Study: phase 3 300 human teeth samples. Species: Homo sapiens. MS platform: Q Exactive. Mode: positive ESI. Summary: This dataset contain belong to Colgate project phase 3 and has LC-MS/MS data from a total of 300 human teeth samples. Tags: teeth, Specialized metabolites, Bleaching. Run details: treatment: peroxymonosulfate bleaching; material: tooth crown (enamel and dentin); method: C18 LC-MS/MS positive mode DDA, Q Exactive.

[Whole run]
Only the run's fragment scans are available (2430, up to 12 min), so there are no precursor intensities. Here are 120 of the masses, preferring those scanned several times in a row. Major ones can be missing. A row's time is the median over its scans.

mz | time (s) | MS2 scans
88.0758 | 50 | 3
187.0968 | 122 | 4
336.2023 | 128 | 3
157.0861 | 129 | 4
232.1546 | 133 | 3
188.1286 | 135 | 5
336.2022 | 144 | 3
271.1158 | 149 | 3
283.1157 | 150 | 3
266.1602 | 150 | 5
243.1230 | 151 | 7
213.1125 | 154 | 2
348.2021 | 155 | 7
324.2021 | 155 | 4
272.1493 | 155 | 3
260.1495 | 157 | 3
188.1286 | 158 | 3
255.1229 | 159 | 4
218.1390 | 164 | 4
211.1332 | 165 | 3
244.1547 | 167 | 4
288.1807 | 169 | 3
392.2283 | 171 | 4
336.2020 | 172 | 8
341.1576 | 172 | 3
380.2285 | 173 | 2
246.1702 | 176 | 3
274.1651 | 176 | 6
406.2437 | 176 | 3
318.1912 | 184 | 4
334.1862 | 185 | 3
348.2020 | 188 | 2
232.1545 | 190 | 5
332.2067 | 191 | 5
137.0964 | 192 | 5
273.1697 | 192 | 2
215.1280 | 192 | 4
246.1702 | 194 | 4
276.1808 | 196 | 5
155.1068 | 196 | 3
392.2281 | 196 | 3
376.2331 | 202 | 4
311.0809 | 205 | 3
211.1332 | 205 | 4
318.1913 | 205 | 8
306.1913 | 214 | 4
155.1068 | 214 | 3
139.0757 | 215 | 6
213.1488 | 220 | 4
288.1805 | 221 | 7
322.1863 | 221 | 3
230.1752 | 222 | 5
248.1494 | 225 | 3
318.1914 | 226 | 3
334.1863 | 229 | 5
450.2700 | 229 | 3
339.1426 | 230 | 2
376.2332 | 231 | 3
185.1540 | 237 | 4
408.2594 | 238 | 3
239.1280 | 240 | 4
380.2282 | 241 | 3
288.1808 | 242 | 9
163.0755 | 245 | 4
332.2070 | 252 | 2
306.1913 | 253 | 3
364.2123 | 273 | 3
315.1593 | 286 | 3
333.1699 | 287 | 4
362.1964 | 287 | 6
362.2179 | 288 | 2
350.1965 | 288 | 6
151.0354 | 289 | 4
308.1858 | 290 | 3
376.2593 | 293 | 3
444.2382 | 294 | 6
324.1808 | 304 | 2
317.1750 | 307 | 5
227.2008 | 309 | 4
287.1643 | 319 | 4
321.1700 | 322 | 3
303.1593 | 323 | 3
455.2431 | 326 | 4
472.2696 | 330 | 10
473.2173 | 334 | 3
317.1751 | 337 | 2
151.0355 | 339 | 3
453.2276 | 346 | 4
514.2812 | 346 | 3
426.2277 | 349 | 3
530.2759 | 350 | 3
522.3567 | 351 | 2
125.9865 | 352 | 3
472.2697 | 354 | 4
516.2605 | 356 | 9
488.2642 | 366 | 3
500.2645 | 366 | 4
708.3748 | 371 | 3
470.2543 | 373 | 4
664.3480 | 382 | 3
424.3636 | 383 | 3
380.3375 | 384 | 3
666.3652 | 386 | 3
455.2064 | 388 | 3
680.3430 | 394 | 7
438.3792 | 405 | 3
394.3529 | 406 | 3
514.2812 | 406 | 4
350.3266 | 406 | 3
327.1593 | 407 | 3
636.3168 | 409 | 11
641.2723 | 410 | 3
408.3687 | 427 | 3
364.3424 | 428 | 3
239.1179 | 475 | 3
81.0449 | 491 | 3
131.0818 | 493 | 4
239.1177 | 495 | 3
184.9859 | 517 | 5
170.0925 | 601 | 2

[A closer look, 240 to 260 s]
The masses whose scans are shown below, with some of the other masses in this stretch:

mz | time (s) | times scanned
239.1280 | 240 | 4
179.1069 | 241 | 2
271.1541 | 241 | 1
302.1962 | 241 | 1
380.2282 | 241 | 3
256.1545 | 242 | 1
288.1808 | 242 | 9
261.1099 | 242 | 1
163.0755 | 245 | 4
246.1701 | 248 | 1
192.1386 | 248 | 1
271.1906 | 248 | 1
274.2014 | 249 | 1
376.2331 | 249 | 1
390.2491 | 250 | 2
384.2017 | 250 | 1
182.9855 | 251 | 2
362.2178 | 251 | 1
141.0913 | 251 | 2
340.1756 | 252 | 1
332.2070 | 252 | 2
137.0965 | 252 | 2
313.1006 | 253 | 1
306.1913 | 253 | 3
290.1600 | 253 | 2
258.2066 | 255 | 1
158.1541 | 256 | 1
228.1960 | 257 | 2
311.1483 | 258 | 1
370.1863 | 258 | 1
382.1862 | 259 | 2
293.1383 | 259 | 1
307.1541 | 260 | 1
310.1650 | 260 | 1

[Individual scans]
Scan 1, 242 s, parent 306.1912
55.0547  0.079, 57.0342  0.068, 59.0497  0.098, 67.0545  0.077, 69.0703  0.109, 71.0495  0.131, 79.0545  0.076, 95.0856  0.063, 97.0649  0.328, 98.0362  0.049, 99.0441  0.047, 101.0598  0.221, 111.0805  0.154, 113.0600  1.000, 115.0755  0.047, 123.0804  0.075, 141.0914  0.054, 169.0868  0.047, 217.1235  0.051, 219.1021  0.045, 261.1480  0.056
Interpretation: Likely formula C14H24O6 ([M+NH4]+, ion C14H28NO6+).
Peak assignments:
- m/z 217.1235 C14H17O2+
- m/z 141.0914 C8H13O2+
- m/z 115.0755 C6H11O2+
- m/z 113.0600 C6H9O2+
- m/z 111.0805 C7H11O+
- m/z 101.0598 C5H9O2+
- m/z 99.0441 C5H7O2+
- m/z 97.0649 C6H9O+
- m/z 95.0856 C7H11+
- m/z 79.0545 C6H7+
- m/z 71.0495 C4H7O+
- m/z 69.0703 C5H9+
- m/z 67.0545 C5H7+
- m/z 59.0497 C3H7O+
- m/z 57.0342 C3H5O+
- m/z 55.0547 C4H7+

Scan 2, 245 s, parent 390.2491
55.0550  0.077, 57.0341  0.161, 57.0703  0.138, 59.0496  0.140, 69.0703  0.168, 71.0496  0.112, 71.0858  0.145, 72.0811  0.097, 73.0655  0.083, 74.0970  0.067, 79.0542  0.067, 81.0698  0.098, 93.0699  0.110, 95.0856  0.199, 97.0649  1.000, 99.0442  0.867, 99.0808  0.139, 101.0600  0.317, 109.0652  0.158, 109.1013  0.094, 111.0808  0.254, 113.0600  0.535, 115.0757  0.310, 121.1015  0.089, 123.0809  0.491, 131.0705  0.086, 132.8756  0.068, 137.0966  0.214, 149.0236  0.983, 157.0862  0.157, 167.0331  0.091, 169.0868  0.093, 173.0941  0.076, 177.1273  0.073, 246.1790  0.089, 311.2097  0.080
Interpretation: Likely formula C19H32O7 ([M+NH4]+, ion C19H36NO7+).
Peak assignments:
- m/z 177.1273 C12H17O+
- m/z 169.0868 C9H13O3+
- m/z 157.0862 C8H13O3+
- m/z 149.0236 C8H5O3+
- m/z 137.0966 C9H13O+
- m/z 131.0705 C6H11O3+
- m/z 121.1015 C9H13+
- m/z 115.0757 C6H11O2+
- m/z 113.0600 C6H9O2+
- m/z 111.0808 C7H11O+
- m/z 109.1013 C8H13+
- m/z 109.0652 C7H9O+
- m/z 101.0600 C5H9O2+
- m/z 99.0808 C6H11O+
- m/z 99.0442 C5H7O2+
- m/z 97.0649 C6H9O+
- m/z 95.0856 C7H11+
- m/z 93.0699 C7H9+
- m/z 81.0698 C6H9+
- m/z 79.0542 C6H7+
- m/z 73.0655 C4H9O+
- m/z 71.0858 C5H11+
- m/z 71.0496 C4H7O+
- m/z 69.0703 C5H9+
- m/z 59.0496 C3H7O+
- m/z 57.0703 C4H9+
- m/z 57.0341 C3H5O+
- m/z 55.0550 C4H7+

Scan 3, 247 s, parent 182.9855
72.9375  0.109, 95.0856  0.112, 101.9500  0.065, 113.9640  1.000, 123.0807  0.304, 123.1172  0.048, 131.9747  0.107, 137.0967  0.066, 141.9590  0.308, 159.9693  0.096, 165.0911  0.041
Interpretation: Reads as iron adduct ion (FeC5H7N2O2+).

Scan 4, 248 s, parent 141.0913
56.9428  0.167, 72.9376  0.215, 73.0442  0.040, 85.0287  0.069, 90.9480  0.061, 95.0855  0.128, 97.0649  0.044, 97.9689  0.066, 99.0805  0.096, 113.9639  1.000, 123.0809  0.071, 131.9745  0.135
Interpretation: Likely formula C8H12O2 ([M+H]+, ion C8H13O2+). Much of the strong signal is not assigned to this ion.

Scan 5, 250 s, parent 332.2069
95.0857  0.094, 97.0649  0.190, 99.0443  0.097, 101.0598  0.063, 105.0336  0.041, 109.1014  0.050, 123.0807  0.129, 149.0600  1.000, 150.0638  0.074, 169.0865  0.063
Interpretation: Likely formula C16H26O6 ([M+NH4]+, ion C16H30NO6+). A better scan would help confirm this.
Peak assignments:
- m/z 169.0865 C9H13O3+
- m/z 149.0600 C9H9O2+
- m/z 109.1014 C8H13+
- m/z 105.0336 C7H5O+
- m/z 101.0598 C5H9O2+
- m/z 99.0443 C5H7O2+
- m/z 97.0649 C6H9O+
- m/z 95.0857 C7H11+

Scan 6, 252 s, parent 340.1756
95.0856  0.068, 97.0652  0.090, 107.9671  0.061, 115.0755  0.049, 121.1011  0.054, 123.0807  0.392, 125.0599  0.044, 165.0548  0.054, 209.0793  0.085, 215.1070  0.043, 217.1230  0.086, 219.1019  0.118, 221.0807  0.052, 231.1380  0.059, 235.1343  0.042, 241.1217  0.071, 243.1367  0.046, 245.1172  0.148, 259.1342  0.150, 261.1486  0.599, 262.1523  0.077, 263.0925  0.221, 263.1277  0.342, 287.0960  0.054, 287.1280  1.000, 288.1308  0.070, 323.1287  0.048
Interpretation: Likely formula C17H22O6 ([M+NH4]+, ion C17H26NO6+).
Peak assignments:
- m/z 287.1280 C17H19O4+ (2 H2O + NH3 lost)
- m/z 263.1277 C15H19O4+ (C2H7NO2 lost)
- m/z 263.0925 C14H15O5+
- m/z 261.1486 C16H21O3+ (CH5NO3 lost)
- m/z 259.1342 C16H19O3+
- m/z 245.1172 C15H17O3+
- m/z 235.1343 C14H19O3+
- m/z 231.1380 C15H19O2+
- m/z 221.0807 C12H13O4+
- m/z 219.1019 C13H15O3+
- m/z 217.1230 C14H17O2+
- m/z 215.1070 C14H15O2+
- m/z 165.0548 C9H9O3+
- m/z 125.0599 C7H9O2+
- m/z 121.1011 C9H13+
- m/z 115.0755 C6H11O2+
- m/z 97.0652 C6H9O+
- m/z 95.0856 C7H11+

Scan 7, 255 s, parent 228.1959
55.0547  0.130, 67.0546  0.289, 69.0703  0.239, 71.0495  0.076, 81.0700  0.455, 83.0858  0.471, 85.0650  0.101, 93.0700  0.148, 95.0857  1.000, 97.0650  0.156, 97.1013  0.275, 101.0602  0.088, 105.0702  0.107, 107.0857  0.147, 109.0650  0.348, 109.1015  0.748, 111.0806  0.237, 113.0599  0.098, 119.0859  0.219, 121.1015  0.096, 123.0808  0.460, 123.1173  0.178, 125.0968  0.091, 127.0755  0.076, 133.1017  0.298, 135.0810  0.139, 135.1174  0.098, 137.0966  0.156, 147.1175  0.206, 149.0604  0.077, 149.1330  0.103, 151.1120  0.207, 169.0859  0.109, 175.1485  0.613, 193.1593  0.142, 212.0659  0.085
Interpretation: Ion formula C13H26NO2+; adduct and structure open.
Peak assignments:
- m/z 193.1593 C13H21O+ (H2O + NH3 lost)
- m/z 175.1485 C13H19+ (2 H2O + NH3 lost)
- m/z 151.1120 C10H15O+
- m/z 149.1330 C11H17+
- m/z 147.1175 C11H15+
- m/z 135.1174 C10H15+
- m/z 133.1017 C10H13+
- m/z 127.0755 C7H11O2+
- m/z 125.0968 C8H13O+
- m/z 123.1173 C9H15+
- m/z 121.1015 C9H13+
- m/z 119.0859 C9H11+
- m/z 113.0599 C6H9O2+
- m/z 111.0806 C7H11O+
- m/z 109.1015 C8H13+
- m/z 109.0650 C7H9O+
- m/z 107.0857 C8H11+
- m/z 105.0702 C8H9+
- m/z 101.0602 C5H9O2+
- m/z 97.1013 C7H13+
- m/z 97.0650 C6H9O+
- m/z 95.0857 C7H11+
- m/z 93.0700 C7H9+
- m/z 85.0650 C5H9O+
- m/z 83.0858 C6H11+
- m/z 81.0700 C6H9+
- m/z 71.0495 C4H7O+
- m/z 69.0703 C5H9+
- m/z 67.0546 C5H7+
- m/z 55.0547 C4H7+

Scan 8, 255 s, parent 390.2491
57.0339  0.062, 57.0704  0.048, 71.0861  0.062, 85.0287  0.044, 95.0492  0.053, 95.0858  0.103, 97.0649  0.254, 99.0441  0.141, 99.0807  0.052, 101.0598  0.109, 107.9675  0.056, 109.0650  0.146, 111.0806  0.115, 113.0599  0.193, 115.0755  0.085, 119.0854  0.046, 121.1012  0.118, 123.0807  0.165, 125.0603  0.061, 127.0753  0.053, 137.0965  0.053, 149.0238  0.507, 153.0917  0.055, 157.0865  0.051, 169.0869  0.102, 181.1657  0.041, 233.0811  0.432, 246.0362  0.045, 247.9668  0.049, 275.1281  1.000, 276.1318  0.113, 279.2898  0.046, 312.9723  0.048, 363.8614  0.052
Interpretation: Likely formula C19H32O7 ([M+NH4]+, ion C19H36NO7+). A better scan would help confirm this.
Peak assignments:
- m/z 169.0869 C9H13O3+
- m/z 157.0865 C8H13O3+
- m/z 153.0917 C9H13O2+
- m/z 149.0238 C8H5O3+
- m/z 137.0965 C9H13O+
- m/z 127.0753 C7H11O2+
- m/z 125.0603 C7H9O2+
- m/z 121.1012 C9H13+
- m/z 119.0854 C9H11+
- m/z 115.0755 C6H11O2+
- m/z 113.0599 C6H9O2+
- m/z 111.0806 C7H11O+
- m/z 109.0650 C7H9O+
- m/z 101.0598 C5H9O2+
- m/z 99.0807 C6H11O+
- m/z 99.0441 C5H7O2+
- m/z 97.0649 C6H9O+
- m/z 95.0858 C7H11+
- m/z 95.0492 C6H7O+
- m/z 85.0287 C4H5O2+
- m/z 71.0861 C5H11+
- m/z 57.0704 C4H9+
- m/z 57.0339 C3H5O+

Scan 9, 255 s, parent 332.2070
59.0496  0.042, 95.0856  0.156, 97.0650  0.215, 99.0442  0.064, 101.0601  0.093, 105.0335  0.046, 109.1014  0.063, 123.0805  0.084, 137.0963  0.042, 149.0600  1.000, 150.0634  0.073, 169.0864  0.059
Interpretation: Likely formula C16H26O6 ([M+NH4]+, ion C16H30NO6+). A better scan would help confirm this.
Peak assignments:
- m/z 169.0864 C9H13O3+
- m/z 149.0600 C9H9O2+
- m/z 137.0963 C9H13O+
- m/z 109.1014 C8H13+
- m/z 105.0335 C7H5O+
- m/z 101.0601 C5H9O2+
- m/z 99.0442 C5H7O2+
- m/z 97.0650 C6H9O+
- m/z 95.0856 C7H11+
- m/z 59.0496 C3H7O+

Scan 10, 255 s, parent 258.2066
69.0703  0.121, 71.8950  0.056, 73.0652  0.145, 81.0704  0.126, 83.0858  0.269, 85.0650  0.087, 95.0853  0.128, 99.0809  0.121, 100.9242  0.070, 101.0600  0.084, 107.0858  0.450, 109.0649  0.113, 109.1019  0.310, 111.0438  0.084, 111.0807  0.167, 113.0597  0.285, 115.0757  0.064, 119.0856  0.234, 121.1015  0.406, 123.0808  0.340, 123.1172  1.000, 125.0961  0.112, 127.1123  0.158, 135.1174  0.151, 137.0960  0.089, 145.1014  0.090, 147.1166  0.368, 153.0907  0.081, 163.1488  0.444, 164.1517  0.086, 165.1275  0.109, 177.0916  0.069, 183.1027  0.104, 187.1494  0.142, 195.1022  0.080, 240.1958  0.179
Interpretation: Likely formula C14H24O3 ([M+NH4]+, ion C14H28NO3+).
Peak assignments:
- m/z 240.1958 C14H26NO2+ (H2O lost)
- m/z 187.1494 C14H19+
- m/z 165.1275 C11H17O+
- m/z 163.1488 C12H19+
- m/z 147.1166 C11H15+
- m/z 145.1014 C11H13+
- m/z 137.0960 C9H13O+
- m/z 135.1174 C10H15+
- m/z 127.1123 C8H15O+
- m/z 125.0961 C8H13O+
- m/z 123.1172 C9H15+
- m/z 121.1015 C9H13+
- m/z 119.0856 C9H11+
- m/z 115.0757 C6H11O2+
- m/z 113.0597 C6H9O2+
- m/z 111.0807 C7H11O+
- m/z 111.0438 C6H7O2+
- m/z 109.1019 C8H13+
- m/z 109.0649 C7H9O+
- m/z 107.0858 C8H11+
- m/z 101.0600 C5H9O2+
- m/z 99.0809 C6H11O+
- m/z 95.0853 C7H11+
- m/z 85.0650 C5H9O+
- m/z 83.0858 C6H11+
- m/z 81.0704 C6H9+
- m/z 73.0652 C4H9O+
- m/z 69.0703 C5H9+

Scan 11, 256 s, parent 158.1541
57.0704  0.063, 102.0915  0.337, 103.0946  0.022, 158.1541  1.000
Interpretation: Likely formula C9H19NO ([M+H]+, ion C9H20NO+).
Peak assignments:
- m/z 158.1541 C9H20NO+ (precursor)
- m/z 102.0915 C5H12NO+ (C4H8 lost)
- m/z 57.0704 C4H9+

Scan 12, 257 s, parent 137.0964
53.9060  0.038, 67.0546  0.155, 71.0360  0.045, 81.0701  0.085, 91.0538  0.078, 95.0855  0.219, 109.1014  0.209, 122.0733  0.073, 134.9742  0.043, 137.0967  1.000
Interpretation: Ion formula C9H13O+; adduct and structure open.
Peak assignments:
- m/z 137.0967 C9H13O+ (precursor)
- m/z 122.0733 C8H10O+•
- m/z 109.1014 C8H13+ (CO lost)
- m/z 95.0855 C7H11+ (C2H2O lost)
- m/z 91.0538 C7H7+ (C2H6O lost)
- m/z 81.0701 C6H9+ (C3H4O lost)
- m/z 67.0546 C5H7+ (C4H6O lost)
Chance of each structure for C9H12O [M+H]+:
- 4-Ethyl-2-methylphenol, CCc1ccc(O)c(C)c1 (0.05)
- 2-Ethyl-6-methylphenol, CCc1cccc(C)c1O (0.04)
- Cc1ccc(C(C)O)cc1 (0.04)
- 2-Ethyl-4-methylphenol, CCc1cc(C)ccc1O (0.03)
- other (0.84)

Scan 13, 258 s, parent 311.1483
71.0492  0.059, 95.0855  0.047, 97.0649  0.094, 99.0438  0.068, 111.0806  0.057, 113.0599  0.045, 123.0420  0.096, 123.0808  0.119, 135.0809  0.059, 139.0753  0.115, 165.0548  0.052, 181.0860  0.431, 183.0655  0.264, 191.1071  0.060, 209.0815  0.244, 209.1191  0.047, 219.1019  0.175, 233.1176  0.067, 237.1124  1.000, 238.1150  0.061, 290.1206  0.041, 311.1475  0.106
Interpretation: Ion formula probably C16H23O6+. Another ion of the same compound would help confirm this.
Peak assignments:
- m/z 311.1475 C16H23O6+ (precursor)
- m/z 237.1124 C13H17O4+ (C3H6O2 lost)
- m/z 233.1176 C14H17O3+ (C2H6O3 lost)
- m/z 219.1019 C13H15O3+ (C3H8O3 lost)
- m/z 209.0815 C11H13O4+
- m/z 191.1071 C12H15O2+
- m/z 183.0655 C9H11O4+
- m/z 181.0860 C10H13O3+
- m/z 165.0548 C9H9O3+
- m/z 139.0753 C8H11O2+
- m/z 135.0809 C9H11O+
- m/z 113.0599 C6H9O2+
- m/z 111.0806 C7H11O+
- m/z 99.0438 C5H7O2+
- m/z 97.0649 C6H9O+
- m/z 95.0855 C7H11+
- m/z 71.0492 C4H7O+

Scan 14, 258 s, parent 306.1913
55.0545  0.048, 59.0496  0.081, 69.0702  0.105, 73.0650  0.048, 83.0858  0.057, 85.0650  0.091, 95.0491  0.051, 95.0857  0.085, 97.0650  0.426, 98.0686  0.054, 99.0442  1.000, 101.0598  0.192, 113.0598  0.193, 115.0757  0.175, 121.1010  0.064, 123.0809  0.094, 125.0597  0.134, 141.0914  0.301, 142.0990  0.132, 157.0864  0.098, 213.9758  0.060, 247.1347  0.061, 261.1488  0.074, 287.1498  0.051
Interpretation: Likely formula C14H24O6 ([M+NH4]+, ion C14H28NO6+).
Peak assignments:
- m/z 157.0864 C8H13O3+
- m/z 141.0914 C8H13O2+
- m/z 125.0597 C7H9O2+
- m/z 121.1010 C9H13+
- m/z 115.0757 C6H11O2+
- m/z 113.0598 C6H9O2+
- m/z 101.0598 C5H9O2+
- m/z 99.0442 C5H7O2+
- m/z 97.0650 C6H9O+
- m/z 95.0857 C7H11+
- m/z 95.0491 C6H7O+
- m/z 85.0650 C5H9O+
- m/z 83.0858 C6H11+
- m/z 73.0650 C4H9O+
- m/z 69.0702 C5H9+
- m/z 59.0496 C3H7O+
- m/z 55.0545 C4H7+

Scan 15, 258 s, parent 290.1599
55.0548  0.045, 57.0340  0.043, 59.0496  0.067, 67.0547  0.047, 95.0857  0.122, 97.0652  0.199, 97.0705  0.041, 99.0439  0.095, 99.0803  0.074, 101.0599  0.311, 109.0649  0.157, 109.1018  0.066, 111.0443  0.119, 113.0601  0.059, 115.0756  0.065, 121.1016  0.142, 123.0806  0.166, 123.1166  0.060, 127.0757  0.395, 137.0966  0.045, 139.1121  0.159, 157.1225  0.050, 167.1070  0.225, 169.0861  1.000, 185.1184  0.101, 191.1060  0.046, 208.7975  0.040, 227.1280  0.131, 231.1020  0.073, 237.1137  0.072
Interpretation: Likely formula C13H20O6 ([M+NH4]+, ion C13H24NO6+).
Peak assignments:
- m/z 227.1280 C12H19O4+ (CH5NO2 lost)
- m/z 185.1184 C10H17O3+
- m/z 169.0861 C9H13O3+
- m/z 167.1070 C10H15O2+
- m/z 157.1225 C9H17O2+
- m/z 139.1121 C9H15O+
- m/z 137.0966 C9H13O+
- m/z 127.0757 C7H11O2+
- m/z 123.1166 C9H15+
- m/z 121.1016 C9H13+
- m/z 115.0756 C6H11O2+
- m/z 113.0601 C6H9O2+
- m/z 111.0443 C6H7O2+
- m/z 109.1018 C8H13+
- m/z 109.0649 C7H9O+
- m/z 101.0599 C5H9O2+
- m/z 99.0803 C6H11O+
- m/z 99.0439 C5H7O2+
- m/z 97.0652 C6H9O+
- m/z 95.0857 C7H11+
- m/z 67.0547 C5H7+
- m/z 59.0496 C3H7O+
- m/z 57.0340 C3H5O+
- m/z 55.0548 C4H7+
Chance of each structure for C13H20O6 [M+NH4]+:
- 6,8-dioxotridecanedioic acid, O=C(O)CCCCC(=O)CC(=O)CCCCC(=O)O (0.05)
- CCC1CC(=O)OC(C)CC(=O)OC(C)CC(=O)O1 (0.03)
- CC(C)(CC(=O)CC(=O)CC(C)(C)C(=O)O)C(=O)O (in silico) (0.03)
- other (0.89)

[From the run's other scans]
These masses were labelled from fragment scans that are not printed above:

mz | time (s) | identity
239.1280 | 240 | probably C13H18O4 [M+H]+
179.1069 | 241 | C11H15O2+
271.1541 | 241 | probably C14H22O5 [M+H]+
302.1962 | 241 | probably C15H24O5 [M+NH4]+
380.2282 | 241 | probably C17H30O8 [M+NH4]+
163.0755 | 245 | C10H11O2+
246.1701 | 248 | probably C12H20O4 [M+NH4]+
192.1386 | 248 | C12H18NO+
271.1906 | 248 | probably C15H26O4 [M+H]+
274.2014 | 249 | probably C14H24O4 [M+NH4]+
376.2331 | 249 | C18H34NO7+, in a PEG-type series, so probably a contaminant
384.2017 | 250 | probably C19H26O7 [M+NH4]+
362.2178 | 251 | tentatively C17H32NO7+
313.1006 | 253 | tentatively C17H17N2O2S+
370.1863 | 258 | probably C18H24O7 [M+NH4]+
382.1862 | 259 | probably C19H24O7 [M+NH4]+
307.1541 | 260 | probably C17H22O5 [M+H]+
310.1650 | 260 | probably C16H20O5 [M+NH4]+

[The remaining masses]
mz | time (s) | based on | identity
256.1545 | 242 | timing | probably [M+NH4]+ of the molecule that gives 239.1280 (C13H18O4)
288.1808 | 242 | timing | probably [M+NH4]+ of the molecule that gives 271.1541 (C14H22O5)
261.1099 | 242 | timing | probably [M+Na]+ of the molecule that gives 239.1280 (C13H18O4)
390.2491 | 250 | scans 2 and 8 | probably C19H32O7 [M+NH4]+
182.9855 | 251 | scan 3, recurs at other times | probably an iron adduct ion (perhaps background, or a peak's tail)
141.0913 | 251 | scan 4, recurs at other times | probably C8H12O2 [M+H]+ (the spectrum may be mixed) (perhaps background, or a peak's tail)
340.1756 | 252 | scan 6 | probably C17H22O6 [M+NH4]+
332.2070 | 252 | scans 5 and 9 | probably C16H26O6 [M+NH4]+, in a PEG-type series, so probably a contaminant
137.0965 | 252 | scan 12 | C9H13O+
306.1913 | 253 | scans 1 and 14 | probably C14H24O6 [M+NH4]+
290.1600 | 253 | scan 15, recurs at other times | probably C13H20O6 [M+NH4]+ (perhaps background, or a peak's tail)
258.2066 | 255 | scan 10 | probably C14H24O3 [M+NH4]+
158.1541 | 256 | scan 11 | probably C9H19NO [M+H]+
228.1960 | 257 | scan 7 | C13H26NO2+
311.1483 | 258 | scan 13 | tentatively C16H23O6+
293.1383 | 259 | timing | probably [M+H]+ of the molecule that gives 310.1650 (C16H20O5)

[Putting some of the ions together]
- At 240 s, 3 masses probably come from one molecule, C13H18O4: 239.1280 [M+H]+, 261.1099 [M+Na]+ and 256.1545 [M+NH4]+.
- At 241 s, 2 masses probably come from one molecule, C14H22O5: 271.1541 [M+H]+ and 288.1808 [M+NH4]+.
- At 260 s, 2 masses probably come from one molecule, C16H20O5: 310.1650 [M+NH4]+ and 293.1383 [M+H]+.